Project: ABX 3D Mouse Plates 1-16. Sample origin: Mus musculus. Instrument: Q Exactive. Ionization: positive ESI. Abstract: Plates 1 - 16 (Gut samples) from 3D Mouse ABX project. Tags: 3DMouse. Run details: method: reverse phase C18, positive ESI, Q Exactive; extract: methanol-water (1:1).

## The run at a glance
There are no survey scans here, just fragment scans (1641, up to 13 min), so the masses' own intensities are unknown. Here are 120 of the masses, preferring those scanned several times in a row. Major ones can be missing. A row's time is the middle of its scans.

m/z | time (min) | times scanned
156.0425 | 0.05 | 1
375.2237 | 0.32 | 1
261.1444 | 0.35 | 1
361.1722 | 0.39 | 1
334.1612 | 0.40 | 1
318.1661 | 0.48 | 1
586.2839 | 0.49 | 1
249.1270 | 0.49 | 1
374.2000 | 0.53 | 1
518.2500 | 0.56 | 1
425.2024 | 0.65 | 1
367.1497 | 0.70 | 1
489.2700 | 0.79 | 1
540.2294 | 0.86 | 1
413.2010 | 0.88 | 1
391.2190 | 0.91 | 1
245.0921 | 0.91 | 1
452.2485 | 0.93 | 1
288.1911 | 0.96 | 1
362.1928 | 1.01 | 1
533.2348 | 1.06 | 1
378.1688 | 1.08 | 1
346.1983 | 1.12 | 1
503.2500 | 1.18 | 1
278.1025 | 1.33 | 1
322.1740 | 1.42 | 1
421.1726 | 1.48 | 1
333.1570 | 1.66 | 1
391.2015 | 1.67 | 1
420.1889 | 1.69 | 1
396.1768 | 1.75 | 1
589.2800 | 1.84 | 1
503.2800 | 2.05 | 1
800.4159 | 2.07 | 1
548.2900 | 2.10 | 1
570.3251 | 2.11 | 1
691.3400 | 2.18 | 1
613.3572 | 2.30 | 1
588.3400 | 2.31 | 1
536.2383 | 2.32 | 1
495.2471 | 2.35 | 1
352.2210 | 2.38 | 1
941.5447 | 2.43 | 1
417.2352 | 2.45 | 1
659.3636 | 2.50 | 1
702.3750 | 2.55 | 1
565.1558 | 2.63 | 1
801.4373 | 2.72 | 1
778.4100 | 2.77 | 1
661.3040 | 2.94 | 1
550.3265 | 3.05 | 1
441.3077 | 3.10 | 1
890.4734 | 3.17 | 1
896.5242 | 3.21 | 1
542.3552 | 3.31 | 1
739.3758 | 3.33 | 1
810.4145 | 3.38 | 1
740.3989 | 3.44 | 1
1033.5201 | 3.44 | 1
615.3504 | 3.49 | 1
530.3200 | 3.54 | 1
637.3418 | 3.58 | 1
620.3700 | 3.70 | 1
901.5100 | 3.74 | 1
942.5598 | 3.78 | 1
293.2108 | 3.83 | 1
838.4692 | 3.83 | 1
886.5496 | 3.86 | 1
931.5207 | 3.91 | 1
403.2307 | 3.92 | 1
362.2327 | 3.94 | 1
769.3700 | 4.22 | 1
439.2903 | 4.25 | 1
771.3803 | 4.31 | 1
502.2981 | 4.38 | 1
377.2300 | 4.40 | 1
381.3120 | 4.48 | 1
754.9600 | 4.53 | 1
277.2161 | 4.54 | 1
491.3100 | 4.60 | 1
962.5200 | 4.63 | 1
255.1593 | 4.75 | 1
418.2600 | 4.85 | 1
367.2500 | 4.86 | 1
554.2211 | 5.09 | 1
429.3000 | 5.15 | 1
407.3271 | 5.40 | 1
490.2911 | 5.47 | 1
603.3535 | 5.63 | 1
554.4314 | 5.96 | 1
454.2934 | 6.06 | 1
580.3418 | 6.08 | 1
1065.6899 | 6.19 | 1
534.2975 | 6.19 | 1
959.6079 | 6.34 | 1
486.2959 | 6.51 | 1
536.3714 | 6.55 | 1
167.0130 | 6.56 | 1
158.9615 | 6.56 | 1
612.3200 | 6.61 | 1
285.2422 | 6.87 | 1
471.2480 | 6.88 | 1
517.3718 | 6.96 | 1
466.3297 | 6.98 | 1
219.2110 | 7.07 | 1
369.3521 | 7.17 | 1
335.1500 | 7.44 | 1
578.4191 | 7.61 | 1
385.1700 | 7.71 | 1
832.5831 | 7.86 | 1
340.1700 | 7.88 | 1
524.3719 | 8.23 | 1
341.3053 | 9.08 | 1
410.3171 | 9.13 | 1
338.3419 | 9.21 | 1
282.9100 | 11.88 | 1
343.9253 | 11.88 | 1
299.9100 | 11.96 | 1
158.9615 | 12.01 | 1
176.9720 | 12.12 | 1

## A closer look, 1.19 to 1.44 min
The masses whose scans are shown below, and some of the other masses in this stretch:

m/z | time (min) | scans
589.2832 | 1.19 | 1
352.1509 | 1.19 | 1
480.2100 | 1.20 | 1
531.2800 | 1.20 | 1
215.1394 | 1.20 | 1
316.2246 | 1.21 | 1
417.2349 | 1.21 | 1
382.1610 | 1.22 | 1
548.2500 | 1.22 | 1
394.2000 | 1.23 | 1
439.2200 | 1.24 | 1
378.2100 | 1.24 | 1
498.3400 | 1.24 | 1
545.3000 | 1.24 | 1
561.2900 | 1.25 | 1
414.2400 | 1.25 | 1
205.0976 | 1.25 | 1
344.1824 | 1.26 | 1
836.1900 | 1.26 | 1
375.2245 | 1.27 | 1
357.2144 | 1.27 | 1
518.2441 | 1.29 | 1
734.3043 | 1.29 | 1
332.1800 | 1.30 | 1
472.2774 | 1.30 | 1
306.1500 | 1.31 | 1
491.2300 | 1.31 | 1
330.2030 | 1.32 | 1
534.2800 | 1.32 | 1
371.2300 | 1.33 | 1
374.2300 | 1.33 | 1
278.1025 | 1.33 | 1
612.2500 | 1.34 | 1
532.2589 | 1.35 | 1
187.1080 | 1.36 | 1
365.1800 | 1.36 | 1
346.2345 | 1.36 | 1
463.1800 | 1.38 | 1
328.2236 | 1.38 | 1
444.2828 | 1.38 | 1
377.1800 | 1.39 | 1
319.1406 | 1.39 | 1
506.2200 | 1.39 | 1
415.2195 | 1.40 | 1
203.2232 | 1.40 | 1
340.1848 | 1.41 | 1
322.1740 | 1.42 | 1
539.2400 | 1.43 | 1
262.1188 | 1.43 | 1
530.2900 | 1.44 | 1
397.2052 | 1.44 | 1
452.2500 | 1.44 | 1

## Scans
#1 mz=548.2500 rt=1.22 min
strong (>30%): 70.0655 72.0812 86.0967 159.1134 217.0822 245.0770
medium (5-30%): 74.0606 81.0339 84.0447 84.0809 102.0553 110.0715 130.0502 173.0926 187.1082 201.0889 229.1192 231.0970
Low-mass fragments fit 173.0926 C7H13N2O3+, 159.1134 C7H15N2O2+, 130.0502 C5H8NO3+, 110.0715 C5H8N3+, 102.0553 C4H8NO2+, 86.0967 C5H12N+, 84.0809 C5H10N+, 84.0447 C4H6NO+, 81.0339 C5H5O+, 74.0606 C3H8NO+, 72.0812 C4H10N+, 70.0655 C4H8N+. Possible markers: 86.0967 (leucine or isoleucine immonium), 84.0447 (glutamate or glutamine fragment), 70.0655 (proline immonium).

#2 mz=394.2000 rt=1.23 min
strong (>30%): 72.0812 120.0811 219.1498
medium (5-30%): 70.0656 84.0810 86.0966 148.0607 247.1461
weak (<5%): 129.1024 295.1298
Low-mass fragments fit 148.0607 C5H10NO4+, 120.0811 C8H10N+, 86.0966 C5H12N+, 84.0810 C5H10N+, 72.0812 C4H10N+, 70.0656 C4H8N+. Possible markers: 120.0811 (phenylalanine immonium).

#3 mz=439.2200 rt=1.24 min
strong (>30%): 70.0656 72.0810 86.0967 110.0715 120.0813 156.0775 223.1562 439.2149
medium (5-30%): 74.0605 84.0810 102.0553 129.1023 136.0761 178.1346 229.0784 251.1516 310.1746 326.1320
Low-mass fragments fit 136.0761 C8H10NO+, 129.1023 C6H13N2O+, 120.0813 C8H10N+, 110.0715 C5H8N3+, 102.0553 C4H8NO2+, 86.0967 C5H12N+, 84.0810 C5H10N+, 74.0605 C3H8NO+, 72.0810 C4H10N+, 70.0656 C4H8N+. Possible markers: 120.0813 (phenylalanine immonium), 110.0715 (histidine immonium), 86.0967 (leucine or isoleucine immonium).

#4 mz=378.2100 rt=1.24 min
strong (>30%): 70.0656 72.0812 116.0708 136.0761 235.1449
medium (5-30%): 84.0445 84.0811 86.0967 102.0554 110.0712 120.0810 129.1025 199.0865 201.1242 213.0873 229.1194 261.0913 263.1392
Low-mass fragments fit 136.0761 C8H10NO+, 129.1025 C6H13N2O+, 120.0810 C8H10N+, 116.0708 C5H10NO2+, 110.0712 C5H8N3+, 102.0554 C4H8NO2+, 86.0967 C5H12N+, 84.0811 C5H10N+, 84.0445 C4H6NO+, 72.0812 C4H10N+, 70.0656 C4H8N+. Possible markers: 136.0761 (tyrosine immonium), 86.0967 (leucine or isoleucine immonium), 70.0656 (proline immonium).

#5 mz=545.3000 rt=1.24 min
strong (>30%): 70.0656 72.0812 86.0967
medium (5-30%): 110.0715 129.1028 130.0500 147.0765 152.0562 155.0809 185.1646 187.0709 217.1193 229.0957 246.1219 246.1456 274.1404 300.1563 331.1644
Low-mass fragments fit 147.0765 C5H11N2O3+, 130.0500 C5H8NO3+, 129.1028 C6H13N2O+, 110.0715 C5H8N3+, 86.0967 C5H12N+, 72.0812 C4H10N+, 70.0656 C4H8N+. Possible markers: 86.0967 (leucine or isoleucine immonium), 70.0656 (proline immonium).

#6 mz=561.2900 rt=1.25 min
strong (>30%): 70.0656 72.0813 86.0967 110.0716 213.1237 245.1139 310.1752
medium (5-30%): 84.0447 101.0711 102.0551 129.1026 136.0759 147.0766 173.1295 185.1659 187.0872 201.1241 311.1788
Low-mass fragments fit 147.0766 C5H11N2O3+, 136.0759 C8H10NO+, 129.1026 C6H13N2O+, 110.0716 C5H8N3+, 102.0551 C4H8NO2+, 101.0711 C4H9N2O+, 86.0967 C5H12N+, 84.0447 C4H6NO+, 72.0813 C4H10N+, 70.0656 C4H8N+. Possible markers: 110.0716 (histidine immonium), 86.0967 (leucine or isoleucine immonium), 84.0447 (glutamate or glutamine fragment).

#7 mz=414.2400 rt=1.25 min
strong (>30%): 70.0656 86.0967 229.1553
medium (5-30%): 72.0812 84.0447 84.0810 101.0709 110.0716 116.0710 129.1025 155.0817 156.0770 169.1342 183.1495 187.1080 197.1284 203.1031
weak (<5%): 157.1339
Low-mass fragments fit 169.1342 C9H17N2O+, 156.0770 C6H10N3O2+, 155.0817 C7H11N2O2+, 129.1025 C6H13N2O+, 116.0710 C5H10NO2+, 110.0716 C5H8N3+, 101.0709 C4H9N2O+, 86.0967 C5H12N+, 84.0810 C5H10N+, 84.0447 C4H6NO+, 72.0812 C4H10N+, 70.0656 C4H8N+. Possible markers: 110.0716 (histidine immonium), 86.0967 (leucine or isoleucine immonium), 84.0810 (lysine or pipecolate immonium). Ranked ion formulas (unconfirmed): C23H32N3O4+ 0.17.

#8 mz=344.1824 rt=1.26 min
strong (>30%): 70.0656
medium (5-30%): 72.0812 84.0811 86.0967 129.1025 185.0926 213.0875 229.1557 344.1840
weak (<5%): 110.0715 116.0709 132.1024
[M+H]+ of C15H25N3O6; a weak lead is Asp-Pro-Ile, CCC(C)C(NC(=O)C1CCCN1C(=O)C(N)CC(=O)O)C(=O)O or something close to it. Confidence 0.52.
Assigned peaks:
m/z 344.1840 precursor
m/z 229.1557 C11H21N2O3+
m/z 213.0875 C9H13N2O4+
m/z 185.0926 C8H13N2O3+
m/z 132.1024 C6H14NO2+
m/z 129.1025 C6H13N2O+
m/z 116.0709 C5H10NO2+
m/z 110.0715 C5H8N3+
m/z 86.0967 C5H12N+
m/z 84.0811 C5H10N+
m/z 72.0812 C4H10N+
m/z 70.0656 C4H8N+
Possible structures for C15H25N3O6 [M+H]+ (probability):
Asp-Pro-Ile, CCC(C)C(NC(=O)C1CCCN1C(=O)C(N)CC(=O)O)C(=O)O 0.24
Asp-Pro-Leu, CC(C)CC(NC(=O)C1CCCN1C(=O)C(N)CC(=O)O)C(=O)O 0.16
none of these 0.60

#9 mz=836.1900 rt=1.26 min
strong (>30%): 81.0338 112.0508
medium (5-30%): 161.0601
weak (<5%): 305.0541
Ion formula probably C29H40N7O18P2+. Confidence 0.56. Likely class: Pyrimidine nucleotides.
Assigned peaks:
m/z 112.0508 C4H6N3O+
m/z 81.0338 C5H5O+
Possible structures for C29H39N7O18P2 [M+H]+ (probability):
Cc1cn(C2CC(O)C(COP(=O)(O)OC3CC(n4ccc(N)nc4=O)OC3COP(=O)(O)OC3CC(n4cc(C)c(=O)[nH]c4=O)OC3CO)O2)c(=O)[nH]c1=O 0.23
Cc1cn(C2CC(OP(=O)(O)OCC3OC(n4cc(C)c(=O)[nH]c4=O)CC3OP(=O)(O)OCC3OC(n4ccc(N)nc4=O)CC3O)C(CO)O2)c(=O)[nH]c1=O 0.20
Cc1cn(C2CC(O)C(COP(=O)(O)OC3CC(n4cc(C)c(=O)[nH]c4=O)OC3COP(=O)(O)OC3CC(n4ccc(N)nc4=O)OC3CO)O2)c(=O)[nH]c1=O (in silico) 0.03
none of these 0.54

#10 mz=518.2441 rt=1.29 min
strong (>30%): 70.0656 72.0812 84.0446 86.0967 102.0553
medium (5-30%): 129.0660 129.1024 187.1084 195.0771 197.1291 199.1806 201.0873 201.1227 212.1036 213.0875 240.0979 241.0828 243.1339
C21H36N5O10+; most likely C21H35N5O10 as [M+H]+. No structure assigned. Confidence 0.73.
Assigned peaks:
m/z 243.1339 C11H19N2O4+
m/z 241.0828 C10H13N2O5+
m/z 240.0979 C10H14N3O4+
m/z 213.0875 C9H13N2O4+
m/z 212.1036 C9H14N3O3+
m/z 201.0873 C8H13N2O4+
m/z 199.1806 C11H23N2O+
m/z 197.1291 C10H17N2O2+
m/z 195.0771 C9H11N2O3+
m/z 187.1084 C8H15N2O3+
m/z 129.1024 C6H13N2O+
m/z 129.0660 C5H9N2O2+
m/z 102.0553 C4H8NO2+
m/z 86.0967 C5H12N+
m/z 84.0446 C4H6NO+
m/z 72.0812 C4H10N+
m/z 70.0656 C4H8N+

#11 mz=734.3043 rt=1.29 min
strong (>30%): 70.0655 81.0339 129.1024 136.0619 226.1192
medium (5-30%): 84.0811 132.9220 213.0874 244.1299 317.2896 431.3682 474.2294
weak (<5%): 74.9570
C29H48N7O13S+; most likely C29H47N7O13S as [M+H]+. No structure assigned. A better scan would help confirm this. Confidence 0.83.
Assigned peaks:
m/z 244.1299 C10H18N3O4+
m/z 226.1192 C10H16N3O3+
m/z 213.0874 C9H13N2O4+
m/z 136.0619 C5H6N5+
m/z 129.1024 C6H13N2O+
m/z 84.0811 C5H10N+
m/z 81.0339 C5H5O+
m/z 70.0655 C4H8N+
Possible structures for C29H47N7O13S [M+H]+ (probability):
CSCCC(NC(=O)C(CC(=O)O)NC(=O)C1CCCN1C(=O)C(CCC(=O)O)NC(=O)C(CCCCN)NC(=O)C(N)CC(=O)O)C(=O)O (in silico) 0.08
CSCCC(NC(=O)C(CC(=O)O)NC(=O)C1CCCN1C(=O)C(CCC(=O)O)NC(=O)C(CC(=O)O)NC(=O)C(N)CCCCN)C(=O)O (in silico) 0.03
none of these 0.89

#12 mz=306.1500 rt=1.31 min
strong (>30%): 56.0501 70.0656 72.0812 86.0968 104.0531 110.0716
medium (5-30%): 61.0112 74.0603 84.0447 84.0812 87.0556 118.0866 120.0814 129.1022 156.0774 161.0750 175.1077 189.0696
[M+H]+ of C12H23N3O4S; probably Met-Gly-Val, CSCCC(N)C(=O)NCC(=O)NC(C(=O)O)C(C)C or a near isomer. Confidence 0.74. Likely class: Carboxylic acids and derivatives.
Assigned peaks:
m/z 189.0696 C7H13N2O2S+
m/z 175.1077 C7H15N2O3+
m/z 161.0750 C6H13N2OS+
m/z 156.0774 C6H10N3O2+
m/z 129.1022 C6H13N2O+
m/z 120.0814 C8H10N+
m/z 118.0866 C5H12NO2+
m/z 110.0716 C5H8N3+
m/z 104.0531 C4H10NS+
m/z 87.0556 C3H7N2O+
m/z 86.0968 C5H12N+
m/z 84.0812 C5H10N+
m/z 84.0447 C4H6NO+
m/z 74.0603 C3H8NO+
m/z 72.0812 C4H10N+
m/z 70.0656 C4H8N+
m/z 61.0112 C2H5S+
m/z 56.0501 C3H6N+

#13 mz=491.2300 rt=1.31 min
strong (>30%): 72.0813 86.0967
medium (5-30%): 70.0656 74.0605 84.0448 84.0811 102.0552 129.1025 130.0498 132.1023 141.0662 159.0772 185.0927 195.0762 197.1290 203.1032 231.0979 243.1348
Low-mass fragments fit 159.0772 C6H11N2O3+, 141.0662 C6H9N2O2+, 132.1023 C6H14NO2+, 130.0498 C5H8NO3+, 129.1025 C6H13N2O+, 102.0552 C4H8NO2+, 86.0967 C5H12N+, 84.0811 C5H10N+, 84.0448 C4H6NO+, 74.0605 C3H8NO+, 72.0813 C4H10N+, 70.0656 C4H8N+. Possible markers: 86.0967 (leucine or isoleucine immonium), 84.0448 (glutamate or glutamine fragment), 70.0656 (proline immonium).

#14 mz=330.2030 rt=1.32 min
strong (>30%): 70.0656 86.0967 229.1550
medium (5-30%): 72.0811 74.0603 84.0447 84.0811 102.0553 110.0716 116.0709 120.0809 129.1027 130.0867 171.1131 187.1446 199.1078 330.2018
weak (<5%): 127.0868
C15H28N3O5+; most likely C15H27N3O5 as [M+H]+. No structure assigned. Confidence 0.97. Likely class: Carboxylic acids and derivatives.
Assigned peaks:
m/z 330.2018 precursor
m/z 229.1550 C11H21N2O3+
m/z 199.1078 C9H15N2O3+
m/z 187.1446 C9H19N2O2+
m/z 171.1131 C8H15N2O2+
m/z 130.0867 C6H12NO2+
m/z 129.1027 C6H13N2O+
m/z 127.0868 C6H11N2O+
m/z 120.0809 C8H10N+
m/z 116.0709 C5H10NO2+
m/z 110.0716 C5H8N3+
m/z 102.0553 C4H8NO2+
m/z 86.0967 C5H12N+
m/z 84.0811 C5H10N+
m/z 84.0447 C4H6NO+
m/z 74.0603 C3H8NO+
m/z 72.0811 C4H10N+
m/z 70.0656 C4H8N+
Possible structures for C15H27N3O5 [M+H]+ (probability):
Thr-Ile-Pro, CCC(C)C(NC(=O)C(N)C(C)O)C(=O)N1CCCC1C(=O)O 0.18
Thr-Pro-Ile, CCC(C)C(NC(=O)C1CCCN1C(=O)C(N)C(C)O)C(=O)O 0.04
none of these 0.78

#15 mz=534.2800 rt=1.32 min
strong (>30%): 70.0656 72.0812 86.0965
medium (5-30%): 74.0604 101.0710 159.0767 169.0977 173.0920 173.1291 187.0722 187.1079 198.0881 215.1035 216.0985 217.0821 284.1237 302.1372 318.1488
Low-mass fragments fit 173.1291 C8H17N2O2+, 173.0920 C7H13N2O3+, 169.0977 C8H13N2O2+, 159.0767 C6H11N2O3+, 101.0710 C4H9N2O+, 86.0965 C5H12N+, 74.0604 C3H8NO+, 72.0812 C4H10N+, 70.0656 C4H8N+. Possible markers: 86.0965 (leucine or isoleucine immonium), 70.0656 (proline immonium).

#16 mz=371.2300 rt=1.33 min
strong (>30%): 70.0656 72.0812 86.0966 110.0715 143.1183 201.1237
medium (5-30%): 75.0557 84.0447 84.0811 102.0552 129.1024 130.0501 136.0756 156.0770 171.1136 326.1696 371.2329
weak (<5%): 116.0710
C17H31N4O5+; most likely C17H30N4O5 as [M+H]+. No structure assigned. A better scan would help confirm this. Confidence 0.77.
Assigned peaks:
m/z 371.2329 precursor
m/z 201.1237 C9H17N2O3+
m/z 171.1136 C8H15N2O2+
m/z 156.0770 C6H10N3O2+
m/z 143.1183 C7H15N2O+
m/z 136.0756 C8H10NO+
m/z 130.0501 C5H8NO3+
m/z 129.1024 C6H13N2O+
m/z 116.0710 C5H10NO2+
m/z 110.0715 C5H8N3+
m/z 102.0552 C4H8NO2+
m/z 86.0966 C5H12N+
m/z 84.0811 C5H10N+
m/z 84.0447 C4H6NO+
m/z 75.0557 C2H7N2O+
m/z 72.0812 C4H10N+
m/z 70.0656 C4H8N+

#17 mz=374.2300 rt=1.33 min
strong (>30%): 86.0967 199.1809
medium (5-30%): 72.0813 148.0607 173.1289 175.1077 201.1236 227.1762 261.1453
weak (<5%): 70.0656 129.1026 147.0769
[M+H]+ of C17H31N3O6; a weak lead is Ile-Ile-Glu, CCC(C)C(N)C(=O)NC(C(=O)NC(CCC(=O)O)C(=O)O)C(C)CC or something close to it. Confidence 0.51.
Assigned peaks:
m/z 261.1453 C11H21N2O5+
m/z 227.1762 C12H23N2O2+
m/z 201.1236 C9H17N2O3+
m/z 199.1809 C11H23N2O+
m/z 175.1077 C7H15N2O3+
m/z 173.1289 C8H17N2O2+
m/z 148.0607 C5H10NO4+
m/z 147.0769 C5H11N2O3+
m/z 129.1026 C6H13N2O+
m/z 86.0967 C5H12N+
m/z 72.0813 C4H10N+
m/z 70.0656 C4H8N+
Possible structures for C17H31N3O6 [M+H]+ (probability):
Ile-Ile-Glu, CCC(C)C(N)C(=O)NC(C(=O)NC(CCC(=O)O)C(=O)O)C(C)CC 0.16
Leu-Leu-Glu, CC(C)CC(N)C(=O)NC(CC(C)C)C(=O)NC(CCC(=O)O)C(=O)O 0.10
Ile-Leu-Glu, CCC(C)C(N)C(=O)NC(CC(C)C)C(=O)NC(CCC(=O)O)C(=O)O 0.07
Leu-Ile-Glu, CCC(C)C(NC(=O)C(N)CC(C)C)C(=O)NC(CCC(=O)O)C(=O)O 0.05
none of these 0.62

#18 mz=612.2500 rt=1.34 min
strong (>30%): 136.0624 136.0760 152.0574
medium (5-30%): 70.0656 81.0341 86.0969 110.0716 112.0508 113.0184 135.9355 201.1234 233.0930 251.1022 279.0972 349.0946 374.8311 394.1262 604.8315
Ion formula probably C24H39N5NaO12+. This ion alone may not settle the call. Confidence 0.54.
Assigned peaks:
m/z 394.1262 C17H20N3O8+
m/z 279.0972 C13H15N2O5+
m/z 251.1022 C12H15N2O4+
m/z 233.0930 C12H13N2O3+
m/z 201.1234 C9H17N2O3+
m/z 152.0574 C5H6N5O+
m/z 136.0760 C8H10NO+
m/z 136.0624 C5H6N5+
m/z 112.0508 C4H6N3O+
m/z 110.0716 C5H8N3+
m/z 86.0969 C5H12N+
m/z 81.0341 C5H5O+
m/z 70.0656 C4H8N+

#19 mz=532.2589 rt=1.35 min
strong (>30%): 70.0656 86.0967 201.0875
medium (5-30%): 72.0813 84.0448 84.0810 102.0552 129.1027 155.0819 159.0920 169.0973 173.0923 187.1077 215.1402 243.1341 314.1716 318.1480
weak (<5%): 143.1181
Ion formula probably C22H38N5O10+. Confidence 0.54.
Assigned peaks:
m/z 314.1716 C14H24N3O5+
m/z 243.1341 C11H19N2O4+
m/z 215.1402 C10H19N2O3+
m/z 201.0875 C8H13N2O4+
m/z 187.1077 C8H15N2O3+
m/z 173.0923 C7H13N2O3+
m/z 169.0973 C8H13N2O2+
m/z 159.0920 C10H11N2+
m/z 155.0819 C7H11N2O2+
m/z 143.1181 C7H15N2O+
m/z 129.1027 C6H13N2O+
m/z 102.0552 C4H8NO2+
m/z 86.0967 C5H12N+
m/z 84.0810 C5H10N+
m/z 84.0448 C4H6NO+
m/z 72.0813 C4H10N+
m/z 70.0656 C4H8N+

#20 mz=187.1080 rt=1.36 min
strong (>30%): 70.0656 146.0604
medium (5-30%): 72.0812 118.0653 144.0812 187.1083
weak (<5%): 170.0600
[M+H]+ of C8H14N2O3; a weak lead is H-pro-ala-oh, CC(NC(=O)C1CCCN1)C(=O)O or something close to it. Confidence 0.62. Likely class: Carboxylic acids and derivatives.
Assigned peaks:
m/z 187.1083 precursor
m/z 72.0812 C4H10N+
m/z 70.0656 C4H8N+

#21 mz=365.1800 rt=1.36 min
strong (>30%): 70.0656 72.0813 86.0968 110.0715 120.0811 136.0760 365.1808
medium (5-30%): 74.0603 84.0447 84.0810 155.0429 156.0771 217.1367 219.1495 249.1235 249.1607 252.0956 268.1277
C15H26N4NaO5+; most likely C15H26N4O5 as [M+Na]+. No structure assigned. This ion alone may not settle the call. Confidence 0.80.
Assigned peaks:
m/z 365.1808 precursor
m/z 268.1277 C10H19N3NaO4+
m/z 252.0956 C9H15N3NaO4+
m/z 249.1607 C14H21N2O2+
m/z 249.1235 C13H17N2O3+
m/z 219.1495 C13H19N2O+
m/z 156.0771 C6H10N3O2+
m/z 155.0429 C4H8N2NaO3+
m/z 136.0760 C8H10NO+
m/z 120.0811 C8H10N+
m/z 110.0715 C5H8N3+
m/z 86.0968 C5H12N+
m/z 84.0810 C5H10N+
m/z 84.0447 C4H6NO+
m/z 74.0603 C3H8NO+
m/z 72.0813 C4H10N+
m/z 70.0656 C4H8N+

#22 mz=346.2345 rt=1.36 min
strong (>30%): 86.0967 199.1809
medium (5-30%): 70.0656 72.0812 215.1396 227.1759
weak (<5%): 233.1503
[M+H]+ of C16H31N3O5; a weak lead is Leu-Leu-Thr, CC(C)CC(N)C(=O)NC(CC(C)C)C(=O)NC(C(=O)O)C(C)O or something close to it. Confidence 0.51. Likely class: Polypeptides.
Assigned peaks:
m/z 233.1503 C10H21N2O4+
m/z 227.1759 C12H23N2O2+
m/z 215.1396 C10H19N2O3+
m/z 199.1809 C11H23N2O+
m/z 86.0967 C5H12N+
m/z 72.0812 C4H10N+
m/z 70.0656 C4H8N+

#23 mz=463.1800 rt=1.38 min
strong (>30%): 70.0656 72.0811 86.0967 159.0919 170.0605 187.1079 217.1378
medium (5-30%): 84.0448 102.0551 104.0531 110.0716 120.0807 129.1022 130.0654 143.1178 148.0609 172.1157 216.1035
Low-mass fragments fit 159.0919 C10H11N2+, 148.0609 C5H10NO4+, 143.1178 C7H15N2O+, 130.0654 C9H8N+, 129.1022 C6H13N2O+, 120.0807 C8H10N+, 110.0716 C5H8N3+, 102.0551 C4H8NO2+, 86.0967 C5H12N+, 84.0448 C4H6NO+, 72.0811 C4H10N+, 70.0656 C4H8N+. Possible markers: 159.0919 (tryptophan immonium), 130.0654 (indole methylene), 86.0967 (leucine or isoleucine immonium). Ranked ion formulas (unconfirmed): C25H27N4O3S+ 0.48.

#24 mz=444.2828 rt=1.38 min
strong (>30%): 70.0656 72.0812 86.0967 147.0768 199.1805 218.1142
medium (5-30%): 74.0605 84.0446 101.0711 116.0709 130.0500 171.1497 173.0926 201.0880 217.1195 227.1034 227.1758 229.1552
Ion formula probably C20H38N5O6+. This ion alone may not settle the call. Confidence 0.57.
Assigned peaks:
m/z 229.1552 C11H21N2O3+
m/z 227.1758 C12H23N2O2+
m/z 227.1034 C10H15N2O4+
m/z 218.1142 C8H16N3O4+
m/z 217.1195 C9H17N2O4+
m/z 201.0880 C8H13N2O4+
m/z 199.1805 C11H23N2O+
m/z 173.0926 C7H13N2O3+
m/z 171.1497 C9H19N2O+
m/z 147.0768 C5H11N2O3+
m/z 130.0500 C5H8NO3+
m/z 116.0709 C5H10NO2+
m/z 101.0711 C4H9N2O+
m/z 86.0967 C5H12N+
m/z 84.0446 C4H6NO+
m/z 74.0605 C3H8NO+
m/z 72.0812 C4H10N+
m/z 70.0656 C4H8N+

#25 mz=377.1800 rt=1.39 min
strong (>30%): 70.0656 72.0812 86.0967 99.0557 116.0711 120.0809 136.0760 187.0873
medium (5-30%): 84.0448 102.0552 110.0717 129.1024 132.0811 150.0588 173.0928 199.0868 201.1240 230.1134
Low-mass fragments fit 173.0928 C7H13N2O3+, 136.0760 C8H10NO+, 132.0811 C9H10N+, 129.1024 C6H13N2O+, 120.0809 C8H10N+, 116.0711 C5H10NO2+, 110.0717 C5H8N3+, 102.0552 C4H8NO2+, 99.0557 C4H7N2O+, 86.0967 C5H12N+, 84.0448 C4H6NO+, 72.0812 C4H10N+, 70.0656 C4H8N+. Possible markers: 136.0760 (tyrosine immonium), 120.0809 (phenylalanine immonium), 110.0717 (histidine immonium).

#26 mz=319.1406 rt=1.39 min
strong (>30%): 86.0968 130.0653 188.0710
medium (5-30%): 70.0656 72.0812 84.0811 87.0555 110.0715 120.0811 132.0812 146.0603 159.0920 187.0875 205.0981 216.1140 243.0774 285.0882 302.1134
[M+H]+ of C15H18N4O4; probably Asn-Trp, NC(=O)CC(N)C(=O)NC(Cc1c[nH]c2ccccc12)C(=O)O or a near isomer. Confidence 0.73. Likely class: Carboxylic acids and derivatives.
Assigned peaks:
m/z 302.1134 C15H16N3O4+
m/z 243.0774 C13H11N2O3+
m/z 216.1140 C12H14N3O+
m/z 205.0981 C11H13N2O2+
m/z 188.0710 C11H10NO2+
m/z 187.0875 C11H11N2O+
m/z 159.0920 C10H11N2+
m/z 146.0603 C9H8NO+
m/z 132.0812 C9H10N+
m/z 130.0653 C9H8N+
m/z 120.0811 C8H10N+
m/z 110.0715 C5H8N3+
m/z 87.0555 C3H7N2O+
m/z 86.0968 C5H12N+
m/z 84.0811 C5H10N+
m/z 72.0812 C4H10N+
m/z 70.0656 C4H8N+

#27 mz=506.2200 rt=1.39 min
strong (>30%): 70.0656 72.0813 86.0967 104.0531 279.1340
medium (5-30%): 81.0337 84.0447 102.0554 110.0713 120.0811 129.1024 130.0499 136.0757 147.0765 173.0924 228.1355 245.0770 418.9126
Low-mass fragments fit 173.0924 C7H13N2O3+, 147.0765 C5H11N2O3+, 136.0757 C8H10NO+, 130.0499 C5H8NO3+, 129.1024 C6H13N2O+, 120.0811 C8H10N+, 110.0713 C5H8N3+, 102.0554 C4H8NO2+, 86.0967 C5H12N+, 84.0447 C4H6NO+, 81.0337 C5H5O+, 72.0813 C4H10N+, 70.0656 C4H8N+. Possible markers: 136.0757 (tyrosine immonium), 86.0967 (leucine or isoleucine immonium), 70.0656 (proline immonium).

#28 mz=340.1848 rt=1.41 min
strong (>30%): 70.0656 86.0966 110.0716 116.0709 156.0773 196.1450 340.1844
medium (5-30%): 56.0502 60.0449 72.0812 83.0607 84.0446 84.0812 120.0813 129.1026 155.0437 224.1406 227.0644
C14H27N3NaO5+; most likely C14H27N3O5 as [M+Na]+. No structure assigned. Confidence 0.71.
Assigned peaks:
m/z 340.1844 precursor
m/z 227.0644 C7H12N2NaO5+
m/z 224.1406 C11H18N3O2+
m/z 196.1450 C10H18N3O+
m/z 156.0773 C6H10N3O2+
m/z 155.0437 C4H8N2NaO3+
m/z 129.1026 C6H13N2O+
m/z 120.0813 C8H10N+
m/z 116.0709 C5H10NO2+
m/z 110.0716 C5H8N3+
m/z 86.0966 C5H12N+
m/z 84.0812 C5H10N+
m/z 84.0446 C4H6NO+
m/z 83.0607 C4H7N2+
m/z 72.0812 C4H10N+
m/z 70.0656 C4H8N+
m/z 60.0449 C2H6NO+
m/z 56.0502 C3H6N+

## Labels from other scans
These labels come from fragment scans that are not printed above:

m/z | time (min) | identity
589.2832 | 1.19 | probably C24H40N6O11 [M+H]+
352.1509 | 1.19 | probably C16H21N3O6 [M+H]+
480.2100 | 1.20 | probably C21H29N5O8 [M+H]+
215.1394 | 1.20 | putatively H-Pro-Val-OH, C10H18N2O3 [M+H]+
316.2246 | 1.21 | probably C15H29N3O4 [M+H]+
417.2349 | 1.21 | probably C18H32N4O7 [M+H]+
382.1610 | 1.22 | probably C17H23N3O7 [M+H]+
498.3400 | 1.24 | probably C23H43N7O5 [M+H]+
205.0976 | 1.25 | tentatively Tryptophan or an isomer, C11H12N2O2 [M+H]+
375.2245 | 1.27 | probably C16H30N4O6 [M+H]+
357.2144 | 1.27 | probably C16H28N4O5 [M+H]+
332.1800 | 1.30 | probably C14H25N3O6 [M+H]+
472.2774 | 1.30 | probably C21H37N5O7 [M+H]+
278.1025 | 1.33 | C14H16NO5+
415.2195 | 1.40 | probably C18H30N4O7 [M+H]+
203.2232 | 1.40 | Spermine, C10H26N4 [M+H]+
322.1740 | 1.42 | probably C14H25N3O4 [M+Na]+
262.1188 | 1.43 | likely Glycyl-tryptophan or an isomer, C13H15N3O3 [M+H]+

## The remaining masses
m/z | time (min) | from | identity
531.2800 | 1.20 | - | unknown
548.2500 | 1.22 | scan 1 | unknown
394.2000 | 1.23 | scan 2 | unknown
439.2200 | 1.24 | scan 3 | unknown
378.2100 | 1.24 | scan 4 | unknown
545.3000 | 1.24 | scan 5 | unknown
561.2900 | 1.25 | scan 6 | unknown
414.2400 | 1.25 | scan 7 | unknown
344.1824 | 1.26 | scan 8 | tentatively Asp-Pro-Ile or an isomer, C15H25N3O6 [M+H]+
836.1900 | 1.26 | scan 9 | tentatively C29H40N7O18P2+
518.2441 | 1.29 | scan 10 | probably C21H35N5O10 [M+H]+
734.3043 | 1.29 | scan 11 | probably C29H47N7O13S [M+H]+
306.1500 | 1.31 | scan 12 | likely Met-Gly-Val or an isomer, C12H23N3O4S [M+H]+
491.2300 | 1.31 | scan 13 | unknown
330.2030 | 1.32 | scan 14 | probably C15H27N3O5 [M+H]+
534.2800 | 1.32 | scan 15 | unknown
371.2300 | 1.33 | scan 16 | probably C17H30N4O5 [M+H]+
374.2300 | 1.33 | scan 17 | tentatively Ile-Ile-Glu or an isomer, C17H31N3O6 [M+H]+
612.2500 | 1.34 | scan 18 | tentatively C24H39N5NaO12+
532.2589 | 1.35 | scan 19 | tentatively C22H38N5O10+
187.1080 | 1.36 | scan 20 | tentatively H-pro-ala-oh or an isomer, C8H14N2O3 [M+H]+
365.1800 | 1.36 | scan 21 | probably C15H26N4O5 [M+Na]+
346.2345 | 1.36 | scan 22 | tentatively Leu-Leu-Thr or an isomer, C16H31N3O5 [M+H]+
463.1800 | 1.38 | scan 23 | unknown
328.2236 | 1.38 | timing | probably [M+H-H2O]+ of the molecule that gives 346.2345 (tentatively Leu-Leu-Thr or an isomer)
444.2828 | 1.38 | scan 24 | tentatively C20H38N5O6+
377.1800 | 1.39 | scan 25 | unknown
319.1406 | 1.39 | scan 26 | likely Asn-Trp or an isomer, C15H18N4O4 [M+H]+
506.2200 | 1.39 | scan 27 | unknown
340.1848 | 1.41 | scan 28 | probably C14H27N3O5 [M+Na]+
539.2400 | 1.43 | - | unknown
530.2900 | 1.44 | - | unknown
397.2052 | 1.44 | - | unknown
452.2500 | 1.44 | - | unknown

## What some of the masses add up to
- At 1.36 min, 2 masses probably come from one molecule, tentatively Leu-Leu-Thr or an isomer (C16H31N3O5): 346.2345 [M+H]+ and 328.2236 [M+H-H2O]+.